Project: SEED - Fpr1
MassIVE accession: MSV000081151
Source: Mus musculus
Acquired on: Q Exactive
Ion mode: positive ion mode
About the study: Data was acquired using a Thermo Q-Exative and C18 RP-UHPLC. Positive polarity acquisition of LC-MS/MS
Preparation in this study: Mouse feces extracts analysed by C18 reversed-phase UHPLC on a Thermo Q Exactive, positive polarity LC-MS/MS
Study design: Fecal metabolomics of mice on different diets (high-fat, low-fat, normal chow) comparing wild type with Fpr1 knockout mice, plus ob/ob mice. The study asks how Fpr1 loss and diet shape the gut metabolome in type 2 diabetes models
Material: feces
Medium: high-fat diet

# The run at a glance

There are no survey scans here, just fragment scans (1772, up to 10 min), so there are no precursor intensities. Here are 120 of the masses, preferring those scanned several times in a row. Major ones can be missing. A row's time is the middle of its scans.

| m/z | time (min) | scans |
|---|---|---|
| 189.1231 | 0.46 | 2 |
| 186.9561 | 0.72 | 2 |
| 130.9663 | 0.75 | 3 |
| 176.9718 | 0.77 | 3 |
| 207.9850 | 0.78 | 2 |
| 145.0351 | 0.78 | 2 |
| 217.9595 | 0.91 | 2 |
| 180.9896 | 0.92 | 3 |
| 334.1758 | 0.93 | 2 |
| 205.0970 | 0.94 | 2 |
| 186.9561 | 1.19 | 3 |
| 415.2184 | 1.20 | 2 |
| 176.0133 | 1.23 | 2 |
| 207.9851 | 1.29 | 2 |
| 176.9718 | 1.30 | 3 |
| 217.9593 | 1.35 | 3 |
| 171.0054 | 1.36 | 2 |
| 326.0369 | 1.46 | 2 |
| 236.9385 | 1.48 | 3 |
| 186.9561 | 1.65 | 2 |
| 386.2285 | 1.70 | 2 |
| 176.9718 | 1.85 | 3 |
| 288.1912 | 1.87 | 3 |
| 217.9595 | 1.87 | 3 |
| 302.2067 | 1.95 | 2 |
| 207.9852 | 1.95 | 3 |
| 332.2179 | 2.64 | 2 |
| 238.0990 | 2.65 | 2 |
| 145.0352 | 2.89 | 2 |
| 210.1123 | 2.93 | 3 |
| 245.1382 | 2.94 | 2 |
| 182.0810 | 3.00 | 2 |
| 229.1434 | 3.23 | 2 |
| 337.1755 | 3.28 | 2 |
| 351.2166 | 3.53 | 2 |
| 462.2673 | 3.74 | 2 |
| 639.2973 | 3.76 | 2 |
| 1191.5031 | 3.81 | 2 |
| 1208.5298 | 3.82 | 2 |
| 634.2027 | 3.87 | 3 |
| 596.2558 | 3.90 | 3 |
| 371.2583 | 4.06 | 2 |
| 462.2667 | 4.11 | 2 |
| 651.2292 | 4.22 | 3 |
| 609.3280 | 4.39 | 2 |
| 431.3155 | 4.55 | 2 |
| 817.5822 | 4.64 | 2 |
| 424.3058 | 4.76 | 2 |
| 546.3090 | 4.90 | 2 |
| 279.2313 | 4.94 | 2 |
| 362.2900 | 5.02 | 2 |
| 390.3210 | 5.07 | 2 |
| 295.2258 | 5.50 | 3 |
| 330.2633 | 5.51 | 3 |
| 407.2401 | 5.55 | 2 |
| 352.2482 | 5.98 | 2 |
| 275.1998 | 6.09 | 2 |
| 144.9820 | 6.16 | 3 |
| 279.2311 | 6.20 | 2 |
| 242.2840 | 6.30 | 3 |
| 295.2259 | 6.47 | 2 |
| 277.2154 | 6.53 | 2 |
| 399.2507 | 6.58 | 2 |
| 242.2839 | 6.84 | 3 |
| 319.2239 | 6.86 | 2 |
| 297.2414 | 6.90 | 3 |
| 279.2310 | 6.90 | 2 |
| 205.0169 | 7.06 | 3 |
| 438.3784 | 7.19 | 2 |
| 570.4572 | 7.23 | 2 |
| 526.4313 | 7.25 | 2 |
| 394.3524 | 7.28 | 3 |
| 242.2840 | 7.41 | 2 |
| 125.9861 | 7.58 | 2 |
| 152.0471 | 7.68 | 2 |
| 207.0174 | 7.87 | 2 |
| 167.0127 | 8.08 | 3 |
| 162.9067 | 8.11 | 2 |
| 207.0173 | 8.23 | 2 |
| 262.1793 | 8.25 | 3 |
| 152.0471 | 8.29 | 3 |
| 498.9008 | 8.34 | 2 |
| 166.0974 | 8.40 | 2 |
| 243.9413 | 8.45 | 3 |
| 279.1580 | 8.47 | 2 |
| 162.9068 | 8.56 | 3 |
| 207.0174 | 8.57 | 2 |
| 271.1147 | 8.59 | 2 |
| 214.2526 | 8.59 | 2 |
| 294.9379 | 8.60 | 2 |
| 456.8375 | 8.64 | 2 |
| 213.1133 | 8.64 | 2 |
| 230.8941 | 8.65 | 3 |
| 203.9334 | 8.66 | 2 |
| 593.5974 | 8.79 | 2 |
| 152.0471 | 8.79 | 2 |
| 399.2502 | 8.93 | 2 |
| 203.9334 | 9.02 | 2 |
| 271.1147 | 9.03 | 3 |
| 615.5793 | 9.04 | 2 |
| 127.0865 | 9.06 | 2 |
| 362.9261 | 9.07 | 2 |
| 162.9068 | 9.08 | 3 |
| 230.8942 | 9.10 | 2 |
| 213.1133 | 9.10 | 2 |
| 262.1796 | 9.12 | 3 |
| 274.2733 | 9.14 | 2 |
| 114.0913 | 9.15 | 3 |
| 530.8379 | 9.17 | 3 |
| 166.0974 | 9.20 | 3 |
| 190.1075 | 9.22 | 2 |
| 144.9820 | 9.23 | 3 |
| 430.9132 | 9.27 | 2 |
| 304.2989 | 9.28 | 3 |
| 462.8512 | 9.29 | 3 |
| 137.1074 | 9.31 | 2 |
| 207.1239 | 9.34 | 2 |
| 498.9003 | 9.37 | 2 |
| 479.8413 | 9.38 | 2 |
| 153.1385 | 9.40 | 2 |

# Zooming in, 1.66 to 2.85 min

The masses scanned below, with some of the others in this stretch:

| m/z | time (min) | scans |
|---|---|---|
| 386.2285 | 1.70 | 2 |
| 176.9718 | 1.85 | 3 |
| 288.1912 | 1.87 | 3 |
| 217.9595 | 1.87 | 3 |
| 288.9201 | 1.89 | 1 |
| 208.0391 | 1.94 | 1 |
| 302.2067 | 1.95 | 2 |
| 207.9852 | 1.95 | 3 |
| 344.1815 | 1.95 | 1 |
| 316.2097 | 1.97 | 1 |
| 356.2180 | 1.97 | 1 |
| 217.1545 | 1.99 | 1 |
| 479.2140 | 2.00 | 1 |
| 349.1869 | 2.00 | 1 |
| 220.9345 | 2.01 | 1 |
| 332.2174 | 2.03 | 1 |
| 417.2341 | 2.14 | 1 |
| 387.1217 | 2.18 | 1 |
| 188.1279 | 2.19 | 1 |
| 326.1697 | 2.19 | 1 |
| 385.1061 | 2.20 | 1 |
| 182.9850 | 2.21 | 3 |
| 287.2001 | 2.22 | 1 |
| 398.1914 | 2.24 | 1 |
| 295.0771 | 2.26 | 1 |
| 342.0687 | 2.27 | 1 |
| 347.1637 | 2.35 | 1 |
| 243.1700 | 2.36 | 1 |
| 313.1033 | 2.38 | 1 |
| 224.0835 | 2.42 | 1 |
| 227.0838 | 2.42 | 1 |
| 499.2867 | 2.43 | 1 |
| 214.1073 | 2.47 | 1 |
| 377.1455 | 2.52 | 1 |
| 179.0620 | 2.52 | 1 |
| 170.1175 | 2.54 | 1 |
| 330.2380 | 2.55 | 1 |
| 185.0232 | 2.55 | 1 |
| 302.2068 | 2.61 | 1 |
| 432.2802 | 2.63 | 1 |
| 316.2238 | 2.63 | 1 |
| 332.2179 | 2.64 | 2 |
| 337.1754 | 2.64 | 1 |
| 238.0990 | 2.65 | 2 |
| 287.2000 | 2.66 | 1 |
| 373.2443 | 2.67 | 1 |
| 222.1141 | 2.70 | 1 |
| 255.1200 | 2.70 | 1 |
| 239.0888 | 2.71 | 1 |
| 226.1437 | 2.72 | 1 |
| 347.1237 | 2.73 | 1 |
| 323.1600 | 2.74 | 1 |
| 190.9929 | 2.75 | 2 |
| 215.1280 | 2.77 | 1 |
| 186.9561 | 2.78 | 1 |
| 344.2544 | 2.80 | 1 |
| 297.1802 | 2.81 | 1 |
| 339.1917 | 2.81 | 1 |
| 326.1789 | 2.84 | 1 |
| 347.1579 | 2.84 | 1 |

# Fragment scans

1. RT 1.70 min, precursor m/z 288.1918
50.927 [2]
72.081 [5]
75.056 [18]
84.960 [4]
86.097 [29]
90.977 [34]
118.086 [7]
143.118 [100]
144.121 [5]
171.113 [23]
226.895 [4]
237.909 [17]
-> C13H26N3O4+; most likely C13H25N3O4 as [M+H]+. No structure assigned. Estimated probability 1.00.
Assigned peaks:
171.113 C8H15N2O2+ (C5H11NO2 lost)
143.118 C7H15N2O+ (C6H11NO3 lost)
118.086 C5H12NO2+ (C8H14N2O2 lost)
86.097 C5H12N+
75.056 C2H7N2O+
72.081 C4H10N+
Ranked candidates for C13H25N3O4 [M+H]+:
Gly-Ile-Val, CCC(C)C(NC(=O)CN)C(=O)NC(C(=O)O)C(C)C, p=21%
Gly-Leu-Val, CC(C)CC(NC(=O)CN)C(=O)NC(C(=O)O)C(C)C, p=10%
none of these, p=69%

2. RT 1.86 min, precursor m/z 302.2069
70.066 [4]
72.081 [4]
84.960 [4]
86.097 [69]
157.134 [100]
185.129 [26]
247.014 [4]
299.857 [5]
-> [M+H]+ of C14H27N3O4; a weak lead is Ala-Ile-Val, CCC(C)C(NC(=O)C(C)N)C(=O)NC(C(=O)O)C(C)C or something close to it. Estimated probability 0.58.
Assigned peaks:
185.129 C9H17N2O2+ (C5H11NO2 lost)
157.134 C8H17N2O+ (C6H11NO3 lost)
86.097 C5H12N+
70.066 C4H8N+

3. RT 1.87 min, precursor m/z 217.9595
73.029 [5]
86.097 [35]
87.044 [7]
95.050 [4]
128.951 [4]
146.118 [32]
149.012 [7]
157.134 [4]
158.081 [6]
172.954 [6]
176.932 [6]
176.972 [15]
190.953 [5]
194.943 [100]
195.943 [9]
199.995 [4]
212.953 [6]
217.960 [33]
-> Likely inorganic or metal-containing ion. Estimated probability 0.80.

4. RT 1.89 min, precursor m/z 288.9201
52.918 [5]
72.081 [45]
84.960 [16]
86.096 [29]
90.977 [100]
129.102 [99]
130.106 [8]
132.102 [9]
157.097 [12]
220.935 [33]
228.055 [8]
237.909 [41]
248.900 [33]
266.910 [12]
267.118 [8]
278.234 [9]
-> Likely inorganic or metal-containing ion. Estimated probability 0.80.

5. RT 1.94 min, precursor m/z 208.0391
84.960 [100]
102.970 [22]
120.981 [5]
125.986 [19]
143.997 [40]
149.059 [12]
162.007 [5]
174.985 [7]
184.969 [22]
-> Reads as calcium adduct ion (CaC7H10N3O2+). Estimated probability 0.66.

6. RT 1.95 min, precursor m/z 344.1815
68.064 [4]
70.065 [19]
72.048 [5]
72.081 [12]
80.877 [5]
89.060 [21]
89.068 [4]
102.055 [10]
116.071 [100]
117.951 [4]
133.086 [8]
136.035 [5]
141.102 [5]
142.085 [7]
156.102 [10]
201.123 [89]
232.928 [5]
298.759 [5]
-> [M+H]+ of C15H25N3O6; a weak lead is Asp-Ile-Pro, CCC(C)C(NC(=O)C(N)CC(=O)O)C(=O)N1CCCC1C(=O)O or something close to it. Estimated probability 0.52. Class: Carboxylic acids and derivatives.
Assigned peaks:
201.123 C9H17N2O3+ (C6H9NO3 lost)
156.102 C8H14NO2+ (C7H12N2O4 lost)
142.085 C7H12NO2+
141.102 C7H13N2O+
133.086 C6H13O3+
116.071 C5H10NO2+
102.055 C4H8NO2+
89.060 C4H9O2+
72.081 C4H10N+
70.065 C4H8N+
Ranked candidates for C15H25N3O6 [M+H]+:
Asp-Ile-Pro, CCC(C)C(NC(=O)C(N)CC(=O)O)C(=O)N1CCCC1C(=O)O, p=44%
Asp-Leu-Pro, CC(C)CC(NC(=O)C(N)CC(=O)O)C(=O)N1CCCC1C(=O)O, p=5%
none of these, p=51%

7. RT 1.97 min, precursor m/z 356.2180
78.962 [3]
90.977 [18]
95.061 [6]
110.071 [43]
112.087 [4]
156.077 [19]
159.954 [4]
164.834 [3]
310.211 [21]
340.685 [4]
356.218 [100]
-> C17H30N3O5+; most likely C17H29N3O5 as [M+H]+. No structure assigned. Estimated probability 0.81. Class: Carboxylic acids and derivatives. This scan alone may not settle the call.
Assigned peaks:
356.218 C17H30N3O5+ (precursor)
156.077 C6H10N3O2+
112.087 C5H10N3+
110.071 C5H8N3+
95.061 C5H7N2+

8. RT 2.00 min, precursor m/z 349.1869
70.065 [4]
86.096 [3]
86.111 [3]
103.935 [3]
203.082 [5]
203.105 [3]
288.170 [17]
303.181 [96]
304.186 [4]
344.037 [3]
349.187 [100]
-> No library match. Tentative formulas, best first: C17H25N4O4+ 0.83. The first would be C17H24N4O4 as [M+H]+. If C17H25N4O4+: peaks explained: 303.181 C16H23N4O2+, 288.170 C16H22N3O2+, 203.082 C11H11N2O2+. Mass differences fit CH2O2 to 303.181.

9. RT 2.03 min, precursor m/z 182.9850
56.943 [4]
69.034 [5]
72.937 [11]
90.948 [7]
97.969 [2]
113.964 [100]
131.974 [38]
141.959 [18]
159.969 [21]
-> Likely inorganic or metal-containing ion. Estimated probability 0.80.

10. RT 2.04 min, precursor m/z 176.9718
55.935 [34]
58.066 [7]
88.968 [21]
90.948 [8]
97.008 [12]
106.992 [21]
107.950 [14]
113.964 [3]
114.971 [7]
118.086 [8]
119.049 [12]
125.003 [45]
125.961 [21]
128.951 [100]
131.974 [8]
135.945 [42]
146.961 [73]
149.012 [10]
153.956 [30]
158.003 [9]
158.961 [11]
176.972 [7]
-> Likely inorganic or metal-containing ion. Estimated probability 0.80.

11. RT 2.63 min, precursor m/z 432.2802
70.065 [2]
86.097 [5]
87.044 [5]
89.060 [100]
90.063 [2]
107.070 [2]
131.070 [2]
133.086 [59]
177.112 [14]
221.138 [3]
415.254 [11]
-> Likely Nonaethylene glycol, OCCOCCOCCOCCOCCOCCOCCOCCOCCO (C18H38O10, [M+NH4]+). Estimated probability 0.88. Class: Organooxygen compounds.
Assigned peaks:
415.254 C18H39O10+ (NH3 lost)
177.112 C8H17O4+ (piece *CCOCCOCCOCCO)
133.086 C6H13O3+ (piece *CCOCCOCCO)
89.060 C4H9O2+ (piece *CCOCCO)
87.044 C4H7O2+
Ranked candidates for C18H38O10 [M+NH4]+:
Nonaethylene glycol, OCCOCCOCCOCCOCCOCCOCCOCCOCCO, p=88%
none of these, p=12%

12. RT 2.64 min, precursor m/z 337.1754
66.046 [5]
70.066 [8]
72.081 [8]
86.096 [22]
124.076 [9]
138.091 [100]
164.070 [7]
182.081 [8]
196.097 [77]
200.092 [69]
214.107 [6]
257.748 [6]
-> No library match. Tentative formulas, best first: C17H25N2O5+ 0.83. The first would be C17H24N2O5 as [M+H]+. If C17H25N2O5+: fragment formulas: 214.107 C10H16NO4+, 200.092 C9H14NO4+, 196.097 C10H14NO3+, 182.081 C9H12NO3+, 164.070 C9H10NO2+, 138.091 C8H12NO+, 124.076 C7H10NO+, 86.096 C5H12N+, 72.081 C4H10N+, 70.066 C4H8N+.

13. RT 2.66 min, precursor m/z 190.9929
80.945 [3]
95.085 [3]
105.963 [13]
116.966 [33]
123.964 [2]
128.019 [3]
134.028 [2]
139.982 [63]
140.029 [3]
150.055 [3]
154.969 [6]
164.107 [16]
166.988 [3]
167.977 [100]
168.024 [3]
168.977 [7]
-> Likely inorganic or metal-containing ion. Estimated probability 0.80.

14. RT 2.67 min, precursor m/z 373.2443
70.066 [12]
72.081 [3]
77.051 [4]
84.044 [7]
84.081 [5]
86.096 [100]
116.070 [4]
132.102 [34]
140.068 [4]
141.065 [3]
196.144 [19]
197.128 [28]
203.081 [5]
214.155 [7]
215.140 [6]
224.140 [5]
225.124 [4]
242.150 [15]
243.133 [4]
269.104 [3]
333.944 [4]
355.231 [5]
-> [M+H]+ of C17H32N4O5; a weak lead is Gln-Leu-Ile, CCC(C)C(NC(=O)C(CC(C)C)NC(=O)C(N)CCC(N)=O)C(=O)O or something close to it. Estimated probability 0.51. Class: Carboxylic acids and derivatives.
Assigned peaks:
243.133 C11H19N2O4+ (C6H14N2O lost)
242.150 C11H20N3O3+ (C6H13NO2 lost)
225.124 C11H17N2O3+ (C6H16N2O2 lost)
224.140 C11H18N3O2+ (C6H15NO3 lost)
214.155 C10H20N3O2+ (C7H13NO3 lost)
203.081 C11H11N2O2+
197.128 C10H17N2O2+ (C7H16N2O3 lost)
196.144 C10H18N3O+ (C7H15NO4 lost)
132.102 C6H14NO2+
116.070 C5H10NO2+
86.096 C5H12N+
84.081 C5H10N+
84.044 C4H6NO+
70.066 C4H8N+

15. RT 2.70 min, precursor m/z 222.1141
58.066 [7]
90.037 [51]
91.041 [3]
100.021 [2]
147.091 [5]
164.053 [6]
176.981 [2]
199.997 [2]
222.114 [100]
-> Likely Xylazine, Cc1cccc(C)c1NC1=NCCCS1 (C12H16N2S, [M+H]+). The selected precursor is its M+1 isotope peak. Estimated probability 0.74.

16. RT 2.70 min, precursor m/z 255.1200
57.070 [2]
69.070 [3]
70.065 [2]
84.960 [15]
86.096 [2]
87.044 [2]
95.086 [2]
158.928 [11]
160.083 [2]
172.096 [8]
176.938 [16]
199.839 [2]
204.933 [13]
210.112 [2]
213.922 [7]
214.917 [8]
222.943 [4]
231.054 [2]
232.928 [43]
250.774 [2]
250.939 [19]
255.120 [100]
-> Likely inorganic or metal-containing ion. Estimated probability 0.80.

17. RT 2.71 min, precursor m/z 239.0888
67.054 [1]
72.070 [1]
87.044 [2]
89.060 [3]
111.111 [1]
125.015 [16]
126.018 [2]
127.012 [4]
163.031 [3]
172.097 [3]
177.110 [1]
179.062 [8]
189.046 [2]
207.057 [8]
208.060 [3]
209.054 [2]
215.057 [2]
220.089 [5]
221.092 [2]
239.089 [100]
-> The ion is C10H16NaO5+. This ion alone may not settle the call.

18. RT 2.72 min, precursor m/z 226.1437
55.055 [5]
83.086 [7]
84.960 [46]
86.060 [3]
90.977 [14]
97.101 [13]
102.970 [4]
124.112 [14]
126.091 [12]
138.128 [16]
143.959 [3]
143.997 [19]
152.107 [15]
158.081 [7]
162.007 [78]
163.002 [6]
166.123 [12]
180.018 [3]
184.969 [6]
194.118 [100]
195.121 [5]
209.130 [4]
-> C12H20NO3+; most likely C12H19NO3 as [M+H]+. No structure assigned. Estimated probability 0.70.
Assigned peaks:
194.118 C11H16NO2+ (CH4O lost)
166.123 C10H16NO+ (C2H4O2 lost)
158.081 C7H12NO3+ (C5H8 lost)
152.107 C9H14NO+ (C3H6O2 lost)
138.128 C9H16N+ (C3H4O3 lost)
126.091 C7H12NO+ (C5H8O2 lost)
124.112 C8H14N+ (C4H6O3 lost)
97.101 C7H13+ (C5H7NO3 lost)
83.086 C6H11+ (C6H9NO3 lost)
55.055 C4H7+ (C8H13NO3 lost)

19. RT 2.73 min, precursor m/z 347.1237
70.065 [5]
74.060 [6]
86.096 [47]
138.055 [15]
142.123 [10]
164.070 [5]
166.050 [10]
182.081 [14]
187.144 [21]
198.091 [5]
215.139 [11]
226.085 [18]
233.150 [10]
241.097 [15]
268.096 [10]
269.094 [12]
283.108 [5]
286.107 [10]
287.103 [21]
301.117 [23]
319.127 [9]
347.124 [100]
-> Best ion formula, uncertain: C17H19N2O6+. Estimated probability 0.78.
Assigned peaks:
347.124 C17H19N2O6+ (precursor)
301.117 C16H17N2O4+ (CH2O2 lost)
287.103 C15H15N2O4+ (C2H4O2 lost)
286.107 C16H16NO4+ (CH3NO2 lost)
283.108 C16H15N2O3+ (CH2O2 + H2O lost)
241.097 C14H13N2O2+ (C3H6O4 lost)
198.091 C13H12NO+ (C4H7NO5 lost)
182.081 C9H12NO3+ (C8H7NO3 lost)
166.050 C8H8NO3+ (C9H11NO3 lost)
164.070 C9H10NO2+ (C8H9NO4 lost)
138.055 C7H8NO2+
86.096 C5H12N+
74.060 C3H8NO+
70.065 C4H8N+

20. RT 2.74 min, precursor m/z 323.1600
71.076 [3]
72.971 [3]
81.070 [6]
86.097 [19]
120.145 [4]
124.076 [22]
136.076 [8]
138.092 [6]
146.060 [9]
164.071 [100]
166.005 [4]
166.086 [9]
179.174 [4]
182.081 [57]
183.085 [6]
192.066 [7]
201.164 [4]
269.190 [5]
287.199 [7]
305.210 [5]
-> Best ion formula, uncertain: C16H23N2O5+. Estimated probability 0.51.
Assigned peaks:
192.066 C10H10NO3+ (C6H13NO2 lost)
182.081 C9H12NO3+ (C7H11NO2 lost)
166.086 C9H12NO2+ (C7H11NO3 lost)
164.071 C9H10NO2+ (C7H13NO3 lost)
146.060 C9H8NO+ (C7H15NO4 lost)
138.092 C8H12NO+ (C8H11NO4 lost)
136.076 C8H10NO+ (C8H13NO4 lost)
124.076 C7H10NO+ (C9H13NO4 lost)
86.097 C5H12N+
81.070 C6H9+

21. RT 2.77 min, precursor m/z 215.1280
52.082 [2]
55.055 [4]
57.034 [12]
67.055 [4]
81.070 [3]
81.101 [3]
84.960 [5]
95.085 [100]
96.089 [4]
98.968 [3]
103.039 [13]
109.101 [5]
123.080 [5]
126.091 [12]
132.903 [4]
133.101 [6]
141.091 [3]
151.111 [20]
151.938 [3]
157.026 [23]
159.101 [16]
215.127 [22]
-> C11H19O4+; most likely C11H18O4 as [M+H]+. No structure assigned. This scan alone may not settle the call. Estimated probability 0.82.
Assigned peaks:
215.127 C11H19O4+ (precursor)
159.101 C8H15O3+ (C3H4O lost)
151.111 C10H15O+ (CH2O2 + H2O lost)
133.101 C10H13+
123.080 C8H11O+ (C3H8O3 lost)
109.101 C8H13+ (C3H6O4 lost)
103.039 C4H7O3+ (C7H12O lost)
95.085 C7H11+ (C4H8O4 lost)
67.055 C5H7+ (C6H12O4 lost)
57.034 C3H5O+ (C8H14O3 lost)

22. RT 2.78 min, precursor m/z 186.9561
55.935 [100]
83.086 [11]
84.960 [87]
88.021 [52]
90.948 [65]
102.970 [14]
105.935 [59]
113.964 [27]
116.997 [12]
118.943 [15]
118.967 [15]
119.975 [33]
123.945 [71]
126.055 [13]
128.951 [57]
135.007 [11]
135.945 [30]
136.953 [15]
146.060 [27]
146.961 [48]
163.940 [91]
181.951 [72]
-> Likely inorganic or metal-containing ion. Estimated probability 0.80.

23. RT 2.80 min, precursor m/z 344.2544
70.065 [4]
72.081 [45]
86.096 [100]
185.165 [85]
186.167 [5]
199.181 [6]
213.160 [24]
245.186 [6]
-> C17H34N3O4+; most likely C17H33N3O4 as [M+H]+. No structure assigned. Estimated probability 0.99. Class: Polypeptides.
Assigned peaks:
245.186 C12H25N2O3+ (C5H9NO lost)
213.160 C11H21N2O2+ (C6H13NO2 lost)
199.181 C11H23N2O+ (C6H11NO3 lost)
185.165 C10H21N2O+ (C7H13NO3 lost)
86.096 C5H12N+
72.081 C4H10N+
70.065 C4H8N+
Ranked candidates for C17H33N3O4 [M+H]+:
Val-Ile-Ile, CCC(C)C(NC(=O)C(NC(=O)C(N)C(C)C)C(C)CC)C(=O)O, p=6%
Val-Ile-Leu, CCC(C)C(NC(=O)C(N)C(C)C)C(=O)NC(CC(C)C)C(=O)O, p=4%
Val-Leu-Ile, CCC(C)C(NC(=O)C(CC(C)C)NC(=O)C(N)C(C)C)C(=O)O, p=3%
none of these, p=87%

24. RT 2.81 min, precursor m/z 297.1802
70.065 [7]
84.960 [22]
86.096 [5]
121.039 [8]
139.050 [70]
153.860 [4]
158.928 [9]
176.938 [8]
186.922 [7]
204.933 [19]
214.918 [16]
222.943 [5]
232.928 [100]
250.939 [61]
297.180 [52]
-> Likely inorganic or metal-containing ion. Estimated probability 0.80.

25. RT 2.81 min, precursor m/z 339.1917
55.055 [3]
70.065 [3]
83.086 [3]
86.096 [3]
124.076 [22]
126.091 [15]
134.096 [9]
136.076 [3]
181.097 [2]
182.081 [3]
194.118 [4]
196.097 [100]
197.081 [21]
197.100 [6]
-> Best ion formula, uncertain: C20H28NaO3+. This ion alone may not settle the call. Some main peaks are unassigned, so the spectrum may be mixed.

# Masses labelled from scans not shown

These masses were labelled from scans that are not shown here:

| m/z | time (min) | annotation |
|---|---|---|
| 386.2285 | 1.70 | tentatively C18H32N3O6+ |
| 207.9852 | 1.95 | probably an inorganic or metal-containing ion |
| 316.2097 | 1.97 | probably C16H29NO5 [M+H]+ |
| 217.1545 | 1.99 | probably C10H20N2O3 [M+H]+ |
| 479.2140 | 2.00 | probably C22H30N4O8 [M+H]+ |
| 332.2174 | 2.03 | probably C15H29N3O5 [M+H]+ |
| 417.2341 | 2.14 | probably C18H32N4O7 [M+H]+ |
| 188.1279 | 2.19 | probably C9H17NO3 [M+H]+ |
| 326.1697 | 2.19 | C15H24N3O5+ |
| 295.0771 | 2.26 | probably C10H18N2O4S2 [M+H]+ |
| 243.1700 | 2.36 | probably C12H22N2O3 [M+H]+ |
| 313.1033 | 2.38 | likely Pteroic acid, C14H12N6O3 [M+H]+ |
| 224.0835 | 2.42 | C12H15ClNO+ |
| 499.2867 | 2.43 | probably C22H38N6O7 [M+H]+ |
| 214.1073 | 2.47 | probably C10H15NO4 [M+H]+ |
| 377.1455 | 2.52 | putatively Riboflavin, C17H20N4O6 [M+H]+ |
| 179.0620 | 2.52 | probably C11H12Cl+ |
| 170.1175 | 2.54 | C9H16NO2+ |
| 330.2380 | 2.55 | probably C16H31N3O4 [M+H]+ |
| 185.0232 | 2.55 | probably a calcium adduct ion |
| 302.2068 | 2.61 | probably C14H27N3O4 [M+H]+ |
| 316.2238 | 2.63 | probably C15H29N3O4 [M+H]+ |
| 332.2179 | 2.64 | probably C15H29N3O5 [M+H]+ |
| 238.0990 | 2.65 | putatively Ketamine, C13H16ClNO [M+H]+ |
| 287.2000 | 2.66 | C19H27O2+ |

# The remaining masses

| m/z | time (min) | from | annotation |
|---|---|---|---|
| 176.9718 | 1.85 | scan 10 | probably an inorganic or metal-containing ion |
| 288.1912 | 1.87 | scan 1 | probably C13H25N3O4 [M+H]+ |
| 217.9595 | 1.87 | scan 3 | probably an inorganic or metal-containing ion |
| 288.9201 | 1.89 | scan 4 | probably an inorganic or metal-containing ion |
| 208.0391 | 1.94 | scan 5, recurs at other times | probably a calcium adduct ion (perhaps background, or a peak's tail) |
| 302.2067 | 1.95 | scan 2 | tentatively Ala-Ile-Val or an isomer, C14H27N3O4 [M+H]+ |
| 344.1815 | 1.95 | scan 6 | tentatively Asp-Ile-Pro or an isomer, C15H25N3O6 [M+H]+ |
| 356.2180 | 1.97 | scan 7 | probably C17H29N3O5 [M+H]+ |
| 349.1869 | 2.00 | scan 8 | unassigned |
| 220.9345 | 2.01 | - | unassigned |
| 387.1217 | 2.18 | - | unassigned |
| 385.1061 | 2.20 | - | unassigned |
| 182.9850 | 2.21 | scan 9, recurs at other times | probably an inorganic or metal-containing ion (perhaps background, or a peak's tail) |
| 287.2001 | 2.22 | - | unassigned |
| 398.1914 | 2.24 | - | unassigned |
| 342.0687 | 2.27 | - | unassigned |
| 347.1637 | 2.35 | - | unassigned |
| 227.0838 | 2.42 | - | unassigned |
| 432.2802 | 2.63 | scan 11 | likely Nonaethylene glycol, C18H38O10 [M+NH4]+, usually a lab contaminant |
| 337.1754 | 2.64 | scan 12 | unassigned |
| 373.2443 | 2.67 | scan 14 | tentatively Gln-Leu-Ile or an isomer, C17H32N4O5 [M+H]+ |
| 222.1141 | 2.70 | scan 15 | perhaps an isotope peak of C12H17N2S+ |
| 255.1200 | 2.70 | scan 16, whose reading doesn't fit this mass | unassigned |
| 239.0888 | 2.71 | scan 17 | probably C10H16NaO5+ |
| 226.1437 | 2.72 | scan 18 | probably C12H19NO3 [M+H]+ |
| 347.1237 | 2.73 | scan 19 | tentatively C17H19N2O6+ |
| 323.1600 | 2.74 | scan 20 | tentatively C16H23N2O5+ |
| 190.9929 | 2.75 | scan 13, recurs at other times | probably an inorganic or metal-containing ion (perhaps background, or a peak's tail) |
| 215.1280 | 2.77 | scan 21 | probably C11H18O4 [M+H]+ |
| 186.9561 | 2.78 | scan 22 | probably an inorganic or metal-containing ion |
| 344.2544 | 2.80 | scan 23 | probably C17H33N3O4 [M+H]+ |
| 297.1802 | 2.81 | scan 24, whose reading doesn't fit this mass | unassigned |
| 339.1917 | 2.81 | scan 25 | tentatively C20H28NaO3+ (the spectrum may be mixed) |
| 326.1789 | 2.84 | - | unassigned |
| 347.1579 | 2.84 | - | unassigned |